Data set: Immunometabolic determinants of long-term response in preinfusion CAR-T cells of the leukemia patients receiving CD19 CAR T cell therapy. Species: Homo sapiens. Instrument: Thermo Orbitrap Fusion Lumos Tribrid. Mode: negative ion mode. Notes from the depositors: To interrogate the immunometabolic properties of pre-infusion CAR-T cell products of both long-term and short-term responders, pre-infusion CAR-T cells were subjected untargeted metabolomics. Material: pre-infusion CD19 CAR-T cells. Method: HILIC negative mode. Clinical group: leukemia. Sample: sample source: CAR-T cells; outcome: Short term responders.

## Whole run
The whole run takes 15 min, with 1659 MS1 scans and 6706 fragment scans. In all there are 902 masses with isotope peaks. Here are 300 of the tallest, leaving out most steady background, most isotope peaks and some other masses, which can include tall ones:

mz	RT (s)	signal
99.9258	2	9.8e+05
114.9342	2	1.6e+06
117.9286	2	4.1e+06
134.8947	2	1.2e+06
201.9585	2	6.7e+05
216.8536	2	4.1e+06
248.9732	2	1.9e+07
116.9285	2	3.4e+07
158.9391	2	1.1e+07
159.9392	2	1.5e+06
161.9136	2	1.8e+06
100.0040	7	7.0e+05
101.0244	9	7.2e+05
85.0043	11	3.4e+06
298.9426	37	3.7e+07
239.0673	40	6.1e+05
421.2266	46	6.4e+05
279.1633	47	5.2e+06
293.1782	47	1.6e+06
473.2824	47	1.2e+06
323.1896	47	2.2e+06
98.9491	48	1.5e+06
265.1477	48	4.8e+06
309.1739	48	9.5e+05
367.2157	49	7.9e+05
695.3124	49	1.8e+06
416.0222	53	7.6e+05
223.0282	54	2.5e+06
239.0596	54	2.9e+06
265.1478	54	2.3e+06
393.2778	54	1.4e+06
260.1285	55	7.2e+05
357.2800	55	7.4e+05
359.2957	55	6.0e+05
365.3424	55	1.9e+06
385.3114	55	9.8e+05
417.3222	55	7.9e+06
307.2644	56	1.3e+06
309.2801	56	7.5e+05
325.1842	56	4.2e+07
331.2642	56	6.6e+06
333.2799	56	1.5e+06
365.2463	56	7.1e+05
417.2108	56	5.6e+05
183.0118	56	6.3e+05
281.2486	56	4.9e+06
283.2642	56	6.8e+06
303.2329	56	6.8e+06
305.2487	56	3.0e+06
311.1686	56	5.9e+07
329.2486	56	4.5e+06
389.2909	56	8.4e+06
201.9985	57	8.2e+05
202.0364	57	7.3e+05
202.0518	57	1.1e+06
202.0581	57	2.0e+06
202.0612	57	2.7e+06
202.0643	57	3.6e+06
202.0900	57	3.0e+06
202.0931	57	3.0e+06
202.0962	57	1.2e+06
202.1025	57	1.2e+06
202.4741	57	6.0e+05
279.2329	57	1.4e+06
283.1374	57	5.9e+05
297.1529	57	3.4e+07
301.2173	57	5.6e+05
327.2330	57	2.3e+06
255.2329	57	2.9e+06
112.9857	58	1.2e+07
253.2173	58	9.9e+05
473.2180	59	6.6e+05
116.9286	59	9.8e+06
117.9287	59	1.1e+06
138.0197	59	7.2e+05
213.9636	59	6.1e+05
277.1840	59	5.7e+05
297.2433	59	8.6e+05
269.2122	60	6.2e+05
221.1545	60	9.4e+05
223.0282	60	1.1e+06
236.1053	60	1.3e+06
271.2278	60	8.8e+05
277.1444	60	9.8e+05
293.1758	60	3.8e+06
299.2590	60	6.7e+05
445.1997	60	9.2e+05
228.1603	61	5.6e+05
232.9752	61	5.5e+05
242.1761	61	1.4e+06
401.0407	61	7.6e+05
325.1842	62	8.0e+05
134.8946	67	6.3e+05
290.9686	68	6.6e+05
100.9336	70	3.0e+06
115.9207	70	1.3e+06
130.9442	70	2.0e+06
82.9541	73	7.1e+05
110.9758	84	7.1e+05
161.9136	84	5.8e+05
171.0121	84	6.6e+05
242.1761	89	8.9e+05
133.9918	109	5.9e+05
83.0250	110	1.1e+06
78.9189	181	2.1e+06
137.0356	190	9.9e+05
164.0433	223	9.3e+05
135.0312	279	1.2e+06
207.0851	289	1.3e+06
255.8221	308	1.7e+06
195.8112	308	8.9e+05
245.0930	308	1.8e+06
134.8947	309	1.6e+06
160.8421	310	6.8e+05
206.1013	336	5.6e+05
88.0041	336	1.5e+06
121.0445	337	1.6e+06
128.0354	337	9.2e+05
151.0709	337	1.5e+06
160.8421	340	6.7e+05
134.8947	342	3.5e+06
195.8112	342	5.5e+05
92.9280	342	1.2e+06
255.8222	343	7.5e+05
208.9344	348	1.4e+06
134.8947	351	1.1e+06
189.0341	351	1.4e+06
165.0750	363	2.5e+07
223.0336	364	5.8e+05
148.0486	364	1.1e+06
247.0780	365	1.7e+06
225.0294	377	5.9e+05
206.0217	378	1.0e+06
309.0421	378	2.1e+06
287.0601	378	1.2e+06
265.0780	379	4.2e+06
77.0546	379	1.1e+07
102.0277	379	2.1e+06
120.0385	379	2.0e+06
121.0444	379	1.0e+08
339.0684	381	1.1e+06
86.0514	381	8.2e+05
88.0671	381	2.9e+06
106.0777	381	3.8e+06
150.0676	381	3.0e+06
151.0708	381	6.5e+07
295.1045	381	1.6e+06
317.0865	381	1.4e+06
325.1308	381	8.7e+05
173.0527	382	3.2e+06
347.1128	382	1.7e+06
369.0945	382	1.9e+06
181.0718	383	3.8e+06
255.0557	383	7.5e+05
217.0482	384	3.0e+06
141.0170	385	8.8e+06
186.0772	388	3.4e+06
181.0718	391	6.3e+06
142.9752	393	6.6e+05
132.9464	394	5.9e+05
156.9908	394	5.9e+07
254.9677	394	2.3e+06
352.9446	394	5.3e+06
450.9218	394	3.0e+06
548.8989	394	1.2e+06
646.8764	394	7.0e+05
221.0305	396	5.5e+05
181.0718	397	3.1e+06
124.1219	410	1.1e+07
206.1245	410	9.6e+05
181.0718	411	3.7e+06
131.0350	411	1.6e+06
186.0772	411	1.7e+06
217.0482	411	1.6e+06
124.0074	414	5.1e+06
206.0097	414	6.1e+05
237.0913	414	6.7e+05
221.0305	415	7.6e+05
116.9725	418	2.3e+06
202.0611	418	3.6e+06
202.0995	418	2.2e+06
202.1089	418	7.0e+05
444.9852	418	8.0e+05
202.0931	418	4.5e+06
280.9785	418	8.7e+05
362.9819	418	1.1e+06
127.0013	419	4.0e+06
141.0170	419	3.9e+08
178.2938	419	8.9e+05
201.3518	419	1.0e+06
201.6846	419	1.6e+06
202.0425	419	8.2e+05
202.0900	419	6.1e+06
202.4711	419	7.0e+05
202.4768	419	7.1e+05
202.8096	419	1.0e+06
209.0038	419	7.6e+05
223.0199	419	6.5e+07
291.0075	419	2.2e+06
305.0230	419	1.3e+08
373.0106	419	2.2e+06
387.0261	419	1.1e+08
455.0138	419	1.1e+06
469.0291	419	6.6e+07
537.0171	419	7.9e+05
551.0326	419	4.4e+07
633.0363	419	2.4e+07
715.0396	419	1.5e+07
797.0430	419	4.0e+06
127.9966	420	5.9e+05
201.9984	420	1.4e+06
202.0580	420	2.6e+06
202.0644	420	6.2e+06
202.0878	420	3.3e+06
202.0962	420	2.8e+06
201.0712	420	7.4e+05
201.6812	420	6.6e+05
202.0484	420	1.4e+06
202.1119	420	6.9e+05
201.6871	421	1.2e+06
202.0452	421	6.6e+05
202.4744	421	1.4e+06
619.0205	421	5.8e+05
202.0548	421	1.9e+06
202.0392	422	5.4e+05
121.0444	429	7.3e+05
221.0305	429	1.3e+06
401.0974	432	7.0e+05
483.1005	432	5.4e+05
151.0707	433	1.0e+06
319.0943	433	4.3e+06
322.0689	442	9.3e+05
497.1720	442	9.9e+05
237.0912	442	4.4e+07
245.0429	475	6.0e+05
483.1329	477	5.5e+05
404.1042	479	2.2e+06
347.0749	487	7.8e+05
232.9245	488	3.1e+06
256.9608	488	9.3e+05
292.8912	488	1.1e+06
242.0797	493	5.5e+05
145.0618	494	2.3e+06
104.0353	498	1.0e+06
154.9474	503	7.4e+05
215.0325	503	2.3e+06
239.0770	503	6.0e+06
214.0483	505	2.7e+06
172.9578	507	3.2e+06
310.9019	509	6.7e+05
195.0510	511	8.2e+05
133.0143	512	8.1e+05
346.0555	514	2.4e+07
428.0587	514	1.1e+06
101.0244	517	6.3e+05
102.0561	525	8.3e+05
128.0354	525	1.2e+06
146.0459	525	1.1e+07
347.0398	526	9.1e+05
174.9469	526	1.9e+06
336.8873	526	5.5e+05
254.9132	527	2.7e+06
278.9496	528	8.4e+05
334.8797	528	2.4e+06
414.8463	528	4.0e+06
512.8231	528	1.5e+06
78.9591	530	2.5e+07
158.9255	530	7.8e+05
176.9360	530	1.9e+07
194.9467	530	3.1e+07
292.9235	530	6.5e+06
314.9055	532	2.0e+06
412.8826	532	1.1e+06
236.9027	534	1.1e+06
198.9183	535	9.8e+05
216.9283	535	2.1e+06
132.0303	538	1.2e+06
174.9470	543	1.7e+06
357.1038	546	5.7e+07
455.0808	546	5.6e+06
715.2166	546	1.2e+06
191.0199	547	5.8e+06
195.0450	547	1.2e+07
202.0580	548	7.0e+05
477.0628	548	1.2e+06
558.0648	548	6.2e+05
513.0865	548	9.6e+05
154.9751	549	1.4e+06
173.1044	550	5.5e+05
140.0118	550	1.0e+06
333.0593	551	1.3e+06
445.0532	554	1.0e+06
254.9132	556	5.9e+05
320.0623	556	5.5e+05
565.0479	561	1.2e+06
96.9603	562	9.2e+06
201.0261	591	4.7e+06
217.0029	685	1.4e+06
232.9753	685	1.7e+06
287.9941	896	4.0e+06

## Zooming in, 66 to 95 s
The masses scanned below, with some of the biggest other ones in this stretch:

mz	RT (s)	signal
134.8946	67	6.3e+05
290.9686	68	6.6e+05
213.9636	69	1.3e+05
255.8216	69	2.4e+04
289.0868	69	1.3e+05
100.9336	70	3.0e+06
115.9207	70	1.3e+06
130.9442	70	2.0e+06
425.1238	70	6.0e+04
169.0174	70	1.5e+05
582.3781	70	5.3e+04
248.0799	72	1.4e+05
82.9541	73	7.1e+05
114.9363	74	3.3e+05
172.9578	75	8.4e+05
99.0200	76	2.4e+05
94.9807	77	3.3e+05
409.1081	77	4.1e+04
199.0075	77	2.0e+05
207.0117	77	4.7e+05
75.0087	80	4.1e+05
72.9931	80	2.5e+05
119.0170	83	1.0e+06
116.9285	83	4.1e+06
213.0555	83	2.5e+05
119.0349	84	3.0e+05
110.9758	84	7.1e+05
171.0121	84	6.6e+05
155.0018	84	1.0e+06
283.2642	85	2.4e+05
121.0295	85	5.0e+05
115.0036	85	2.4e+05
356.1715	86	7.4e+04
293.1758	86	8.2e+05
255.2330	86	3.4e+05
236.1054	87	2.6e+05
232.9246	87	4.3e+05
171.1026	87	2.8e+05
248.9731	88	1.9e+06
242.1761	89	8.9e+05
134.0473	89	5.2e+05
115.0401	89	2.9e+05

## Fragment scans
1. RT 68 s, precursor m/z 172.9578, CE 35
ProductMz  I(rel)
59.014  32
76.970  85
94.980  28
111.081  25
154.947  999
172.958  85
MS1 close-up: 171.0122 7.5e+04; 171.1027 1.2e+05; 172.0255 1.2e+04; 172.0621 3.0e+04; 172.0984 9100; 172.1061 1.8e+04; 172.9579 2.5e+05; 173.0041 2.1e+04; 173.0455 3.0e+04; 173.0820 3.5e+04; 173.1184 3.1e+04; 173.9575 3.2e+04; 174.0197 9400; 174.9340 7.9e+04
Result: Likely inorganic or metal-containing ion.

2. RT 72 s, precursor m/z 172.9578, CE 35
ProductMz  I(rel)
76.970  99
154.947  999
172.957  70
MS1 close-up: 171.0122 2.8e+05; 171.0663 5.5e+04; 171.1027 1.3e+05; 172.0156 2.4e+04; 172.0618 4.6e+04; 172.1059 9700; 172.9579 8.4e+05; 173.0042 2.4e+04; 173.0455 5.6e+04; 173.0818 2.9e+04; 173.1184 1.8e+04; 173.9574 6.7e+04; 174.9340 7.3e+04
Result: Likely inorganic or metal-containing ion.

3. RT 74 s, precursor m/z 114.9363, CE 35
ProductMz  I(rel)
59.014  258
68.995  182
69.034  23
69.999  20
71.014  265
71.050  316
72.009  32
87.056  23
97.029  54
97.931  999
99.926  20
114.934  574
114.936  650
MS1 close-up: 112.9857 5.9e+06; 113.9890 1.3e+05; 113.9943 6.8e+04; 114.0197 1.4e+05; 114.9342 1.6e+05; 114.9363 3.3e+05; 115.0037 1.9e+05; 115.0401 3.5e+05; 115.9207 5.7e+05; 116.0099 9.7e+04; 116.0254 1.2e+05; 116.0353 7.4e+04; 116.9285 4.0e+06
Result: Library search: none. No formula scored well. The spectrum may be mixed.

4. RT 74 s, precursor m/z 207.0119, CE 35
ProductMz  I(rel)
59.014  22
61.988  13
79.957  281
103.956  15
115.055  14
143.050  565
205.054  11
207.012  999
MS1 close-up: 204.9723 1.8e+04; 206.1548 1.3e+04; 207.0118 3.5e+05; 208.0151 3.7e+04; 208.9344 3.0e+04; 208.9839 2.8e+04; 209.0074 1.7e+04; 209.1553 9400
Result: C10H7O3S-; most likely C10H8O3S as [M-H]-. No structure assigned.
Peaks: 143.050 C10H7O- (O2S lost) | 207.012 C10H7O3S- precursor

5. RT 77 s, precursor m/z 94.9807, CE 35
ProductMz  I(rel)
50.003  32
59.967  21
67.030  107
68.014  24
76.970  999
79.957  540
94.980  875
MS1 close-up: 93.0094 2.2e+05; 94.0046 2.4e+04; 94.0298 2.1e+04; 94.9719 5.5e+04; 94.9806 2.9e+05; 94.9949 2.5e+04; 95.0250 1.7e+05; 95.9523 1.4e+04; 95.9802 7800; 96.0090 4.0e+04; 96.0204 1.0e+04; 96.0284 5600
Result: Likely inorganic or metal-containing ion.

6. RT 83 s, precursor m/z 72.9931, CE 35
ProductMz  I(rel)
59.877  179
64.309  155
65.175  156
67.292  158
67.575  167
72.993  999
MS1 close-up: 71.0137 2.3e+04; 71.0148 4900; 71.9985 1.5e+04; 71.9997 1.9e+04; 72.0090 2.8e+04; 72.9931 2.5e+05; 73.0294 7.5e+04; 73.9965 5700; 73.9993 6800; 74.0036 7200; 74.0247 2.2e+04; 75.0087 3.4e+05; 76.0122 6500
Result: Ion formula C2HO3-; adduct and structure open. This scan alone may not settle the call.

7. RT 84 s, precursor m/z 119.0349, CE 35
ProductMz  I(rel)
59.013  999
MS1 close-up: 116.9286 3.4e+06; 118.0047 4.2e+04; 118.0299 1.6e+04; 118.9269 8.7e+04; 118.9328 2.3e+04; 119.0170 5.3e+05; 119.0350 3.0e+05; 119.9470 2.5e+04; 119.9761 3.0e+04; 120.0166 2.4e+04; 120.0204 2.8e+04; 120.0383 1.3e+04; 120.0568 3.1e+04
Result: Ion formula C4H7O4-; adduct and structure open. The spectrum may be mixed.
Peaks: 59.013 C2H3O2- (C2H4O2 lost)

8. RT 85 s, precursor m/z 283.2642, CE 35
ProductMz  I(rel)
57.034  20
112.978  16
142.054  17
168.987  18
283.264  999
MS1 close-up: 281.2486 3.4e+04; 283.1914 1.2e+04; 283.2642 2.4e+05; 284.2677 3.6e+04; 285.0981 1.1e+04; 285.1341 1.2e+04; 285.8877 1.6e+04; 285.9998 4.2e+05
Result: Ion formula probably C18H35O2-.

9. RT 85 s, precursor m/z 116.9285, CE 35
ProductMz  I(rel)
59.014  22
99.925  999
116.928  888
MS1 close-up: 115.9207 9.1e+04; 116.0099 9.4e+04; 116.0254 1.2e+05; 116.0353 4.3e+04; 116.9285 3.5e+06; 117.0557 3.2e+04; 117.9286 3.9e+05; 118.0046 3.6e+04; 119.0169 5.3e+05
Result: Likely inorganic or metal-containing ion. This scan alone may not settle the call.

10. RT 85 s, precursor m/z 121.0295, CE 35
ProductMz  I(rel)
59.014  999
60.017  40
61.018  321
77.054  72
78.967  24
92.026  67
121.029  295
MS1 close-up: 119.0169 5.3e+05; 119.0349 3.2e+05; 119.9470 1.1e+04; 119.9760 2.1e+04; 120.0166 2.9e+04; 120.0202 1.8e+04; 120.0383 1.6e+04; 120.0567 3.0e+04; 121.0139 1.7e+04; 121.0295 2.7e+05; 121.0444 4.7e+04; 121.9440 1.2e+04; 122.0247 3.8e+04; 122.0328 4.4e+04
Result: C7H5O2-; most likely C7H6O2 as [M-H]-. No structure assigned.

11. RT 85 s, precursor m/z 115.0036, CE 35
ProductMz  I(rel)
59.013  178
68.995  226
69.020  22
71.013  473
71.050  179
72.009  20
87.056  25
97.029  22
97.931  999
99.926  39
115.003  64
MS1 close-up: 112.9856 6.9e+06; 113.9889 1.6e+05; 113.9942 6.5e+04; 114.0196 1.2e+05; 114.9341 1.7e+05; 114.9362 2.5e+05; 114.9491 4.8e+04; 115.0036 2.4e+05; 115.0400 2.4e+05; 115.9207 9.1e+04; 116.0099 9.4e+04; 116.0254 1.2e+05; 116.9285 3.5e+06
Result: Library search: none. No formula scored well. Mass differences fit CO2 to 71.013. By mass alone: 71.013 C3H3O2-, 59.013 C2H3O2-. The spectrum may be mixed.

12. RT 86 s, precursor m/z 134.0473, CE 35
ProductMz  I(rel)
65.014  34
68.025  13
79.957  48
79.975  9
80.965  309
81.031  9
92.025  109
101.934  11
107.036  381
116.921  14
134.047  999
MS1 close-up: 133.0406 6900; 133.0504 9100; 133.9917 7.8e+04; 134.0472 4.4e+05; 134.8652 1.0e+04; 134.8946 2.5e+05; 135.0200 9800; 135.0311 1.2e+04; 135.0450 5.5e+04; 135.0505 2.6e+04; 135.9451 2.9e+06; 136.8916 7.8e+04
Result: [M-H]- of C5H5N5, probably Adenine, Nc1nc[nH]c2ncnc1-2.
Chance of each structure for C5H5N5 [M-H]-: 89% Adenine, Nc1nc[nH]c2ncnc1-2 | 11% none of these
Peaks: 65.014 C3HN2- (C2H3N3 lost) | 92.025 C4H2N3- (CH2N2 lost) | 107.036 C4H3N4- (HCN lost) | 134.047 C5H4N5- precursor

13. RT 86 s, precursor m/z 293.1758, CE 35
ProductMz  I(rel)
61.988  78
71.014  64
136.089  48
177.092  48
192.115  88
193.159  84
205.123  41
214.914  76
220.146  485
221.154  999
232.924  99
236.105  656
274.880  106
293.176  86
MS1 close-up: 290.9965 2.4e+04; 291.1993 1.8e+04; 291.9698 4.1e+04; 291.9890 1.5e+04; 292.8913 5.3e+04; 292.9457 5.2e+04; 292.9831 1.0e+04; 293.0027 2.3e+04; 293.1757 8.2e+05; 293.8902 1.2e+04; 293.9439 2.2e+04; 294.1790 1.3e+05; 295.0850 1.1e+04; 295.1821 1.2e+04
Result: [M-H]- of C17H26O4; a weak lead is CC(C)(C)C1=CC(O)(CCC(=O)O)C=C(C(C)(C)C)C1=O or something close to it.
Chance of each structure for C17H26O4 [M-H]-: 34% CC(C)(C)C1=CC(O)(CCC(=O)O)C=C(C(C)(C)C)C1=O | 10% 2-(3,5-ditert-butyl-4-hydroxyphenoxy)propanoic acid, CC(Oc1cc(C(C)(C)C)c(O)c(C(C)(C)C)c1)C(=O)O | 56% none of these
Peaks: 71.014 C3H3O2- | 177.092 C11H13O2- | 193.159 C13H21O- | 205.123 C13H17O2- (C4H8O2 lost) | 220.146 C14H20O2-• | 221.154 C14H21O2- (C3H4O2 lost) | 236.105 C13H16O4-• | 293.176 C17H25O4- precursor

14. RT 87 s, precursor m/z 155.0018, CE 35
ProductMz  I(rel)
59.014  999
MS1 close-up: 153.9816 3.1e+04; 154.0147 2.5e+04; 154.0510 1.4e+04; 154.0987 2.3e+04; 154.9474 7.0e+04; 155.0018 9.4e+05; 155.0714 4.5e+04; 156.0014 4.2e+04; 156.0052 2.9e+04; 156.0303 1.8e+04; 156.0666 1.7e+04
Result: Ion formula probably C3H7O5S-. This spectrum alone may not be enough to confirm it.
Chance of each structure for C3H8O5S [M-H]-: 45% LLQ, O=S(=O)(O)CC(O)CO | 3% 2,2-dihydroxypropane-1-sulfonic acid, CC(O)(O)CS(=O)(=O)O | 52% none of these
Peaks: 59.014 C2H3O2- (CH4O3S lost)

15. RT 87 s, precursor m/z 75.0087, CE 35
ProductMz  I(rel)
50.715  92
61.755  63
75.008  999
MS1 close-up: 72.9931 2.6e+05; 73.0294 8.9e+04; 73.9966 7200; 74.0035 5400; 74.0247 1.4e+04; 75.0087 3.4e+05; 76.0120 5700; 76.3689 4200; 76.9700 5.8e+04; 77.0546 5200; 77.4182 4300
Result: Ion formula C2H3O3-; adduct and structure open. This scan alone may not settle the call.

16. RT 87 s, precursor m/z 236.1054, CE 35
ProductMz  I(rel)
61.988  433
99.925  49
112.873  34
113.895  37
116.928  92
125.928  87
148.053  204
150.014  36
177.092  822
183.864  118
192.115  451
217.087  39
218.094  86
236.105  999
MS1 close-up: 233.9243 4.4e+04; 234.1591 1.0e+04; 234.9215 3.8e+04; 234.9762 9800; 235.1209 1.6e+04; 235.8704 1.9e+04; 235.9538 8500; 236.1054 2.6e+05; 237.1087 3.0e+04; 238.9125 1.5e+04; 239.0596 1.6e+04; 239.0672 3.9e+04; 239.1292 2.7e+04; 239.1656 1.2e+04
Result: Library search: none. Ranked ion formulas (unconfirmed): C9H19NO4P- 0.20. Mass differences fit H2O to 218.094, CO2 to 192.115.

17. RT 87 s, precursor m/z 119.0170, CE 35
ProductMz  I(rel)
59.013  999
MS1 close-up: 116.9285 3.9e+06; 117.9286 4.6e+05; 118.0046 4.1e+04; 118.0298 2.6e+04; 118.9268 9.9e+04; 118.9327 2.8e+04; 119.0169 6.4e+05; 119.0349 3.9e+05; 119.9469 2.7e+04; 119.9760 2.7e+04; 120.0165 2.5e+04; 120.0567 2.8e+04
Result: C4H7O2S-; most likely C4H8O2S as [M-H]-. No structure assigned.
Chance of each structure for C4H8O2S [M-H]-: 21% 3-(Methylthio)propionic acid, CSCCC(=O)O | 3% 2-sulfanylethyl acetate, CC(=O)OCCS | 76% none of these
Peaks: 59.013 C2H3O2- (C2H4S lost)

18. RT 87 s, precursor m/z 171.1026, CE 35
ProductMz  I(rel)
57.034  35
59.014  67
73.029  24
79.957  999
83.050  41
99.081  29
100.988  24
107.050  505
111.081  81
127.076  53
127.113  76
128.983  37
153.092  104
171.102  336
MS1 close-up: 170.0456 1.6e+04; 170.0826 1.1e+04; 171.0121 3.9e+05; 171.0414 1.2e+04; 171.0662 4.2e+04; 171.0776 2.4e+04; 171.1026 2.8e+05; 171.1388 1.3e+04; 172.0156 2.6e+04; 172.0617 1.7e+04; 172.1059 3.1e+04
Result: C9H15O3-; most likely C9H16O3 as [M-H]-. No structure assigned. The spectrum may be mixed.

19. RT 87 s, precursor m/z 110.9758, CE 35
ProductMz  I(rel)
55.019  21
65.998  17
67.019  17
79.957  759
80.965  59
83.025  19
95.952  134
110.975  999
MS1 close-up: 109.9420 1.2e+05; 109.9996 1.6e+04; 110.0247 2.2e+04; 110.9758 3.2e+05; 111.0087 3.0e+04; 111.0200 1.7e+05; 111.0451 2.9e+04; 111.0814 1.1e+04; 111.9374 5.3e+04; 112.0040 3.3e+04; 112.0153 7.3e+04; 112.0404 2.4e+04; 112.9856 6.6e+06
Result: [M-H]- of CH4O4S, probably Methyl bisulfate, COS(=O)(=O)O. Likely class: Organic sulfuric acids and derivatives.
Chance of each structure for CH4O4S [M-H]-: 81% Methyl bisulfate, COS(=O)(=O)O | 19% none of these
Peaks: 80.965 HO3S- (CH2O lost) | 110.975 CH3O4S- precursor

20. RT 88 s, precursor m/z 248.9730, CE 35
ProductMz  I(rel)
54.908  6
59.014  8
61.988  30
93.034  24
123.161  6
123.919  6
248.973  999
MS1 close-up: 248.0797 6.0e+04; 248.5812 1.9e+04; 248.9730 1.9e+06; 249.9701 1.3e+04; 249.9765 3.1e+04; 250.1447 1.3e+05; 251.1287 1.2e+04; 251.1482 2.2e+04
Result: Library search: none. No formula scored well.

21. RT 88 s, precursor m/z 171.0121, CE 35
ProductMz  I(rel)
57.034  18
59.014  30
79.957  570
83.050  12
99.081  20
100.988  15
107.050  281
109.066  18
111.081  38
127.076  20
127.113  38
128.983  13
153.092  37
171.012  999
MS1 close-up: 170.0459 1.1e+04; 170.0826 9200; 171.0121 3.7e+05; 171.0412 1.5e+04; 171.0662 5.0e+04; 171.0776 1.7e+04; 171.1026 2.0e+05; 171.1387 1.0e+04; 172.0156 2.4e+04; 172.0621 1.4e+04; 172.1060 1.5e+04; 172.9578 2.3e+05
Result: [M-H]- of C7H8O3S, probably p-Toluenesulfonic acid, Cc1ccc(S(=O)(=O)O)cc1. Likely class: Benzene and substituted derivatives.
Chance of each structure for C7H8O3S [M-H]-: 76% p-Toluenesulfonic acid, Cc1ccc(S(=O)(=O)O)cc1 | 5% 2-Methylbenzenesulfonic acid, Cc1ccccc1S(=O)(=O)O | 19% none of these
Peaks: 59.014 C2H3O2- | 107.050 C7H7O- (O2S lost) | 171.012 C7H7O3S- precursor

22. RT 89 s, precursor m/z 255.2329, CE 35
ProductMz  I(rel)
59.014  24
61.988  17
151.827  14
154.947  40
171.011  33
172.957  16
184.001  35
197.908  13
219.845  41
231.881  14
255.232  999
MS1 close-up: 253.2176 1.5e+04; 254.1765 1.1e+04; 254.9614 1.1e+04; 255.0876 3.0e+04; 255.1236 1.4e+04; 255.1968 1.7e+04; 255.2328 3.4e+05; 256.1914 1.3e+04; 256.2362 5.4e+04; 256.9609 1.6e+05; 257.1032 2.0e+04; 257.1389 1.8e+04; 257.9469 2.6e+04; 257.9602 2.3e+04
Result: Ion formula probably C16H31O2-.

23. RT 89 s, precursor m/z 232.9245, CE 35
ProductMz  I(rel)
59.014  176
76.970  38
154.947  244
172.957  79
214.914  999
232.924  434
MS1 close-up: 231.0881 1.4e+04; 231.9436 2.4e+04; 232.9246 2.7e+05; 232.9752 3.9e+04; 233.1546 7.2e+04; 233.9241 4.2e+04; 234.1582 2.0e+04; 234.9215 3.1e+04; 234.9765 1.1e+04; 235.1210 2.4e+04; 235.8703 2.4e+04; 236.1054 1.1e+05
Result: Likely inorganic or metal-containing ion.

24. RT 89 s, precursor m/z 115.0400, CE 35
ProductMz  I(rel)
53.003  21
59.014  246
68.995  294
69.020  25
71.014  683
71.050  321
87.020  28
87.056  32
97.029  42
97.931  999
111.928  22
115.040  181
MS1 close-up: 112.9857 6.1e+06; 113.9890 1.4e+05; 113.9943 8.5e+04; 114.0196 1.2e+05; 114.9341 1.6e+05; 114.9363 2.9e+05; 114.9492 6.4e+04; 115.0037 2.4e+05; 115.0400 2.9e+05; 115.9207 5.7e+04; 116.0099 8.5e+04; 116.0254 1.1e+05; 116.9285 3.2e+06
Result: Ion formula C5H7O3-; adduct and structure open. The spectrum may be mixed.

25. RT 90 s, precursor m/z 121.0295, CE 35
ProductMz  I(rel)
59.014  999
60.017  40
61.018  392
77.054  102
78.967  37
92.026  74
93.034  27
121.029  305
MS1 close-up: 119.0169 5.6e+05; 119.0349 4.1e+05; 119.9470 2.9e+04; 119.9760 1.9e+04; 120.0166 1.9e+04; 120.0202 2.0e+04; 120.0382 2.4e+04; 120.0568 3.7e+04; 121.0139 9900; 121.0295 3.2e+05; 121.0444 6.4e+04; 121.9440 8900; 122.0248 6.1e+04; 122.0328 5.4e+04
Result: C7H5O2-; most likely C7H6O2 as [M-H]-. No structure assigned.

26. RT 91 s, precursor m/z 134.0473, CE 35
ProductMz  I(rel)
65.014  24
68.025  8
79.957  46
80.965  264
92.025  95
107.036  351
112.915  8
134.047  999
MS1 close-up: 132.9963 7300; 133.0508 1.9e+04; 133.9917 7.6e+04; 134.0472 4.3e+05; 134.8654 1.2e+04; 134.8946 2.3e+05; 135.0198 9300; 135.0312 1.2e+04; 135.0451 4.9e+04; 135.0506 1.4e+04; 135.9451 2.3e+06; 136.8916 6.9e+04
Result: [M-H]- of C5H5N5, probably Adenine, Nc1nc[nH]c2ncnc1-2.
Chance of each structure for C5H5N5 [M-H]-: 89% Adenine, Nc1nc[nH]c2ncnc1-2 | 11% none of these
Peaks: 65.014 C3HN2- (C2H3N3 lost) | 92.025 C4H2N3- (CH2N2 lost) | 107.036 C4H3N4- (HCN lost) | 134.047 C5H4N5- precursor

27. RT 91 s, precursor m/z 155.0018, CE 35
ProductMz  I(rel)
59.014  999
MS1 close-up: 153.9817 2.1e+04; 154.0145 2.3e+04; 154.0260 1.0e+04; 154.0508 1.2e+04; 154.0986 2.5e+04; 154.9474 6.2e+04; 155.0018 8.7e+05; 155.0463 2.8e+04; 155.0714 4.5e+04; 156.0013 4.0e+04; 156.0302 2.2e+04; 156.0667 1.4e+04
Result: Ion formula probably C3H7O5S-. This spectrum alone may not be enough to confirm it.
Chance of each structure for C3H8O5S [M-H]-: 45% LLQ, O=S(=O)(O)CC(O)CO | 3% 2,2-dihydroxypropane-1-sulfonic acid, CC(O)(O)CS(=O)(=O)O | 52% none of these
Peaks: 59.014 C2H3O2- (CH4O3S lost)

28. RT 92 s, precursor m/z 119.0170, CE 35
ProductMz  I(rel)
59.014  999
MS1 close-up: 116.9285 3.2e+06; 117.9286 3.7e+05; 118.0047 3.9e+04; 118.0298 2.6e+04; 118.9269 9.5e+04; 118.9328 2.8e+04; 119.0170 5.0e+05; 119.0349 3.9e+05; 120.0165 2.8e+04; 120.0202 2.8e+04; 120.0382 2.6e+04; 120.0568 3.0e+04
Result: C4H7O2S-; most likely C4H8O2S as [M-H]-. No structure assigned. This scan alone may not settle the call. The spectrum may be mixed.
Chance of each structure for C4H8O2S [M-H]-: 25% 3-(Methylthio)propionic acid, CSCCC(=O)O | 3% 2-sulfanylethyl acetate, CC(=O)OCCS | 72% none of these
Peaks: 59.014 C2H3O2- (C2H4S lost)

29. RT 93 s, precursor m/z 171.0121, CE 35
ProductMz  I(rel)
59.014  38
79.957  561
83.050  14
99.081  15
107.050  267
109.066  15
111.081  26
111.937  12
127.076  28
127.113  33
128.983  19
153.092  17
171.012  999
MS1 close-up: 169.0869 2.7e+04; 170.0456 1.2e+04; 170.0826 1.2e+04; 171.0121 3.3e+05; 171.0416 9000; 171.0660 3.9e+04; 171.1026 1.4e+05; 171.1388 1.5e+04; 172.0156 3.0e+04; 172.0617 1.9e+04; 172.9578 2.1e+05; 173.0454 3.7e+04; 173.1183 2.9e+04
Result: [M-H]- of C7H8O3S, probably p-Toluenesulfonic acid, Cc1ccc(S(=O)(=O)O)cc1. Likely class: Benzene and substituted derivatives.
Chance of each structure for C7H8O3S [M-H]-: 76% p-Toluenesulfonic acid, Cc1ccc(S(=O)(=O)O)cc1 | 5% 2-Methylbenzenesulfonic acid, Cc1ccccc1S(=O)(=O)O | 19% none of these
Peaks: 59.014 C2H3O2- | 107.050 C7H7O- (O2S lost) | 171.012 C7H7O3S- precursor

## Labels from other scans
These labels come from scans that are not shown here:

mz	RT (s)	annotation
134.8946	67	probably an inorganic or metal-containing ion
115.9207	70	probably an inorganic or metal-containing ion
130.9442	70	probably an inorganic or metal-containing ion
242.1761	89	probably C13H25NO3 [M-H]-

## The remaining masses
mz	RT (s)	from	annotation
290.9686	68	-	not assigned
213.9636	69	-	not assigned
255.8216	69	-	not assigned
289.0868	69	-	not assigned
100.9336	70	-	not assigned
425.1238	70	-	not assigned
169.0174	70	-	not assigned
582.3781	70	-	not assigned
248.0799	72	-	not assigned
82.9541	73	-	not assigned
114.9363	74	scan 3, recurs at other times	not assigned (perhaps background, or a peak's tail)
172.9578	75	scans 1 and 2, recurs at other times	probably an inorganic or metal-containing ion (perhaps background, or a peak's tail)
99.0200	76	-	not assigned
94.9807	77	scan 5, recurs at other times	probably an inorganic or metal-containing ion (perhaps background, or a peak's tail)
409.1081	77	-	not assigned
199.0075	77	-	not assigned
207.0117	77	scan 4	probably C10H8O3S [M-H]-
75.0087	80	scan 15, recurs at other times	probably C2H3O3- (perhaps background, or a peak's tail)
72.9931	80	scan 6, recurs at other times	probably C2HO3- (perhaps background, or a peak's tail)
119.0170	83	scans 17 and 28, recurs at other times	probably C4H8O2S [M-H]- (perhaps background, or a peak's tail)
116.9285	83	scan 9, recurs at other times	probably an inorganic or metal-containing ion (perhaps background, or a peak's tail)
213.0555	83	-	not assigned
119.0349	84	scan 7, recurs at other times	C4H7O4- (the spectrum may be mixed) (perhaps background, or a peak's tail)
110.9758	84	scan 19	likely Methyl bisulfate, CH4O4S [M-H]-
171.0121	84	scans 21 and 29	likely p-Toluenesulfonic acid, C7H8O3S [M-H]-, usually a lab contaminant
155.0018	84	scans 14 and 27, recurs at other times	tentatively C3H7O5S- (perhaps background, or a peak's tail)
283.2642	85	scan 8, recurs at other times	tentatively C18H35O2- (perhaps background, or a peak's tail)
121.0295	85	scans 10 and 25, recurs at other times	probably C7H6O2 [M-H]- (perhaps background, or a peak's tail)
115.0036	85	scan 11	not assigned
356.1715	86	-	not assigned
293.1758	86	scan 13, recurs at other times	tentatively CC(C)(C)C1=CC(O)(CCC(=O)O)C=C(C(C)(C)C)C1=O or an isomer, C17H26O4 [M-H]-, usually a lab contaminant (perhaps background, or a peak's tail)
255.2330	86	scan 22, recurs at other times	tentatively C16H31O2- (perhaps background, or a peak's tail)
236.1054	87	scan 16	not assigned
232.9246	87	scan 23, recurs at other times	probably an inorganic or metal-containing ion (perhaps background, or a peak's tail)
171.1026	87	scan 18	probably C9H16O3 [M-H]- (the spectrum may be mixed)
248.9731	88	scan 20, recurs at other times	not assigned (perhaps background, or a peak's tail)
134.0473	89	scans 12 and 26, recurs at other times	likely Adenine, C5H5N5 [M-H]- (perhaps background, or a peak's tail)
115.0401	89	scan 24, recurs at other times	probably C5H7O3- (the spectrum may be mixed) (perhaps background, or a peak's tail)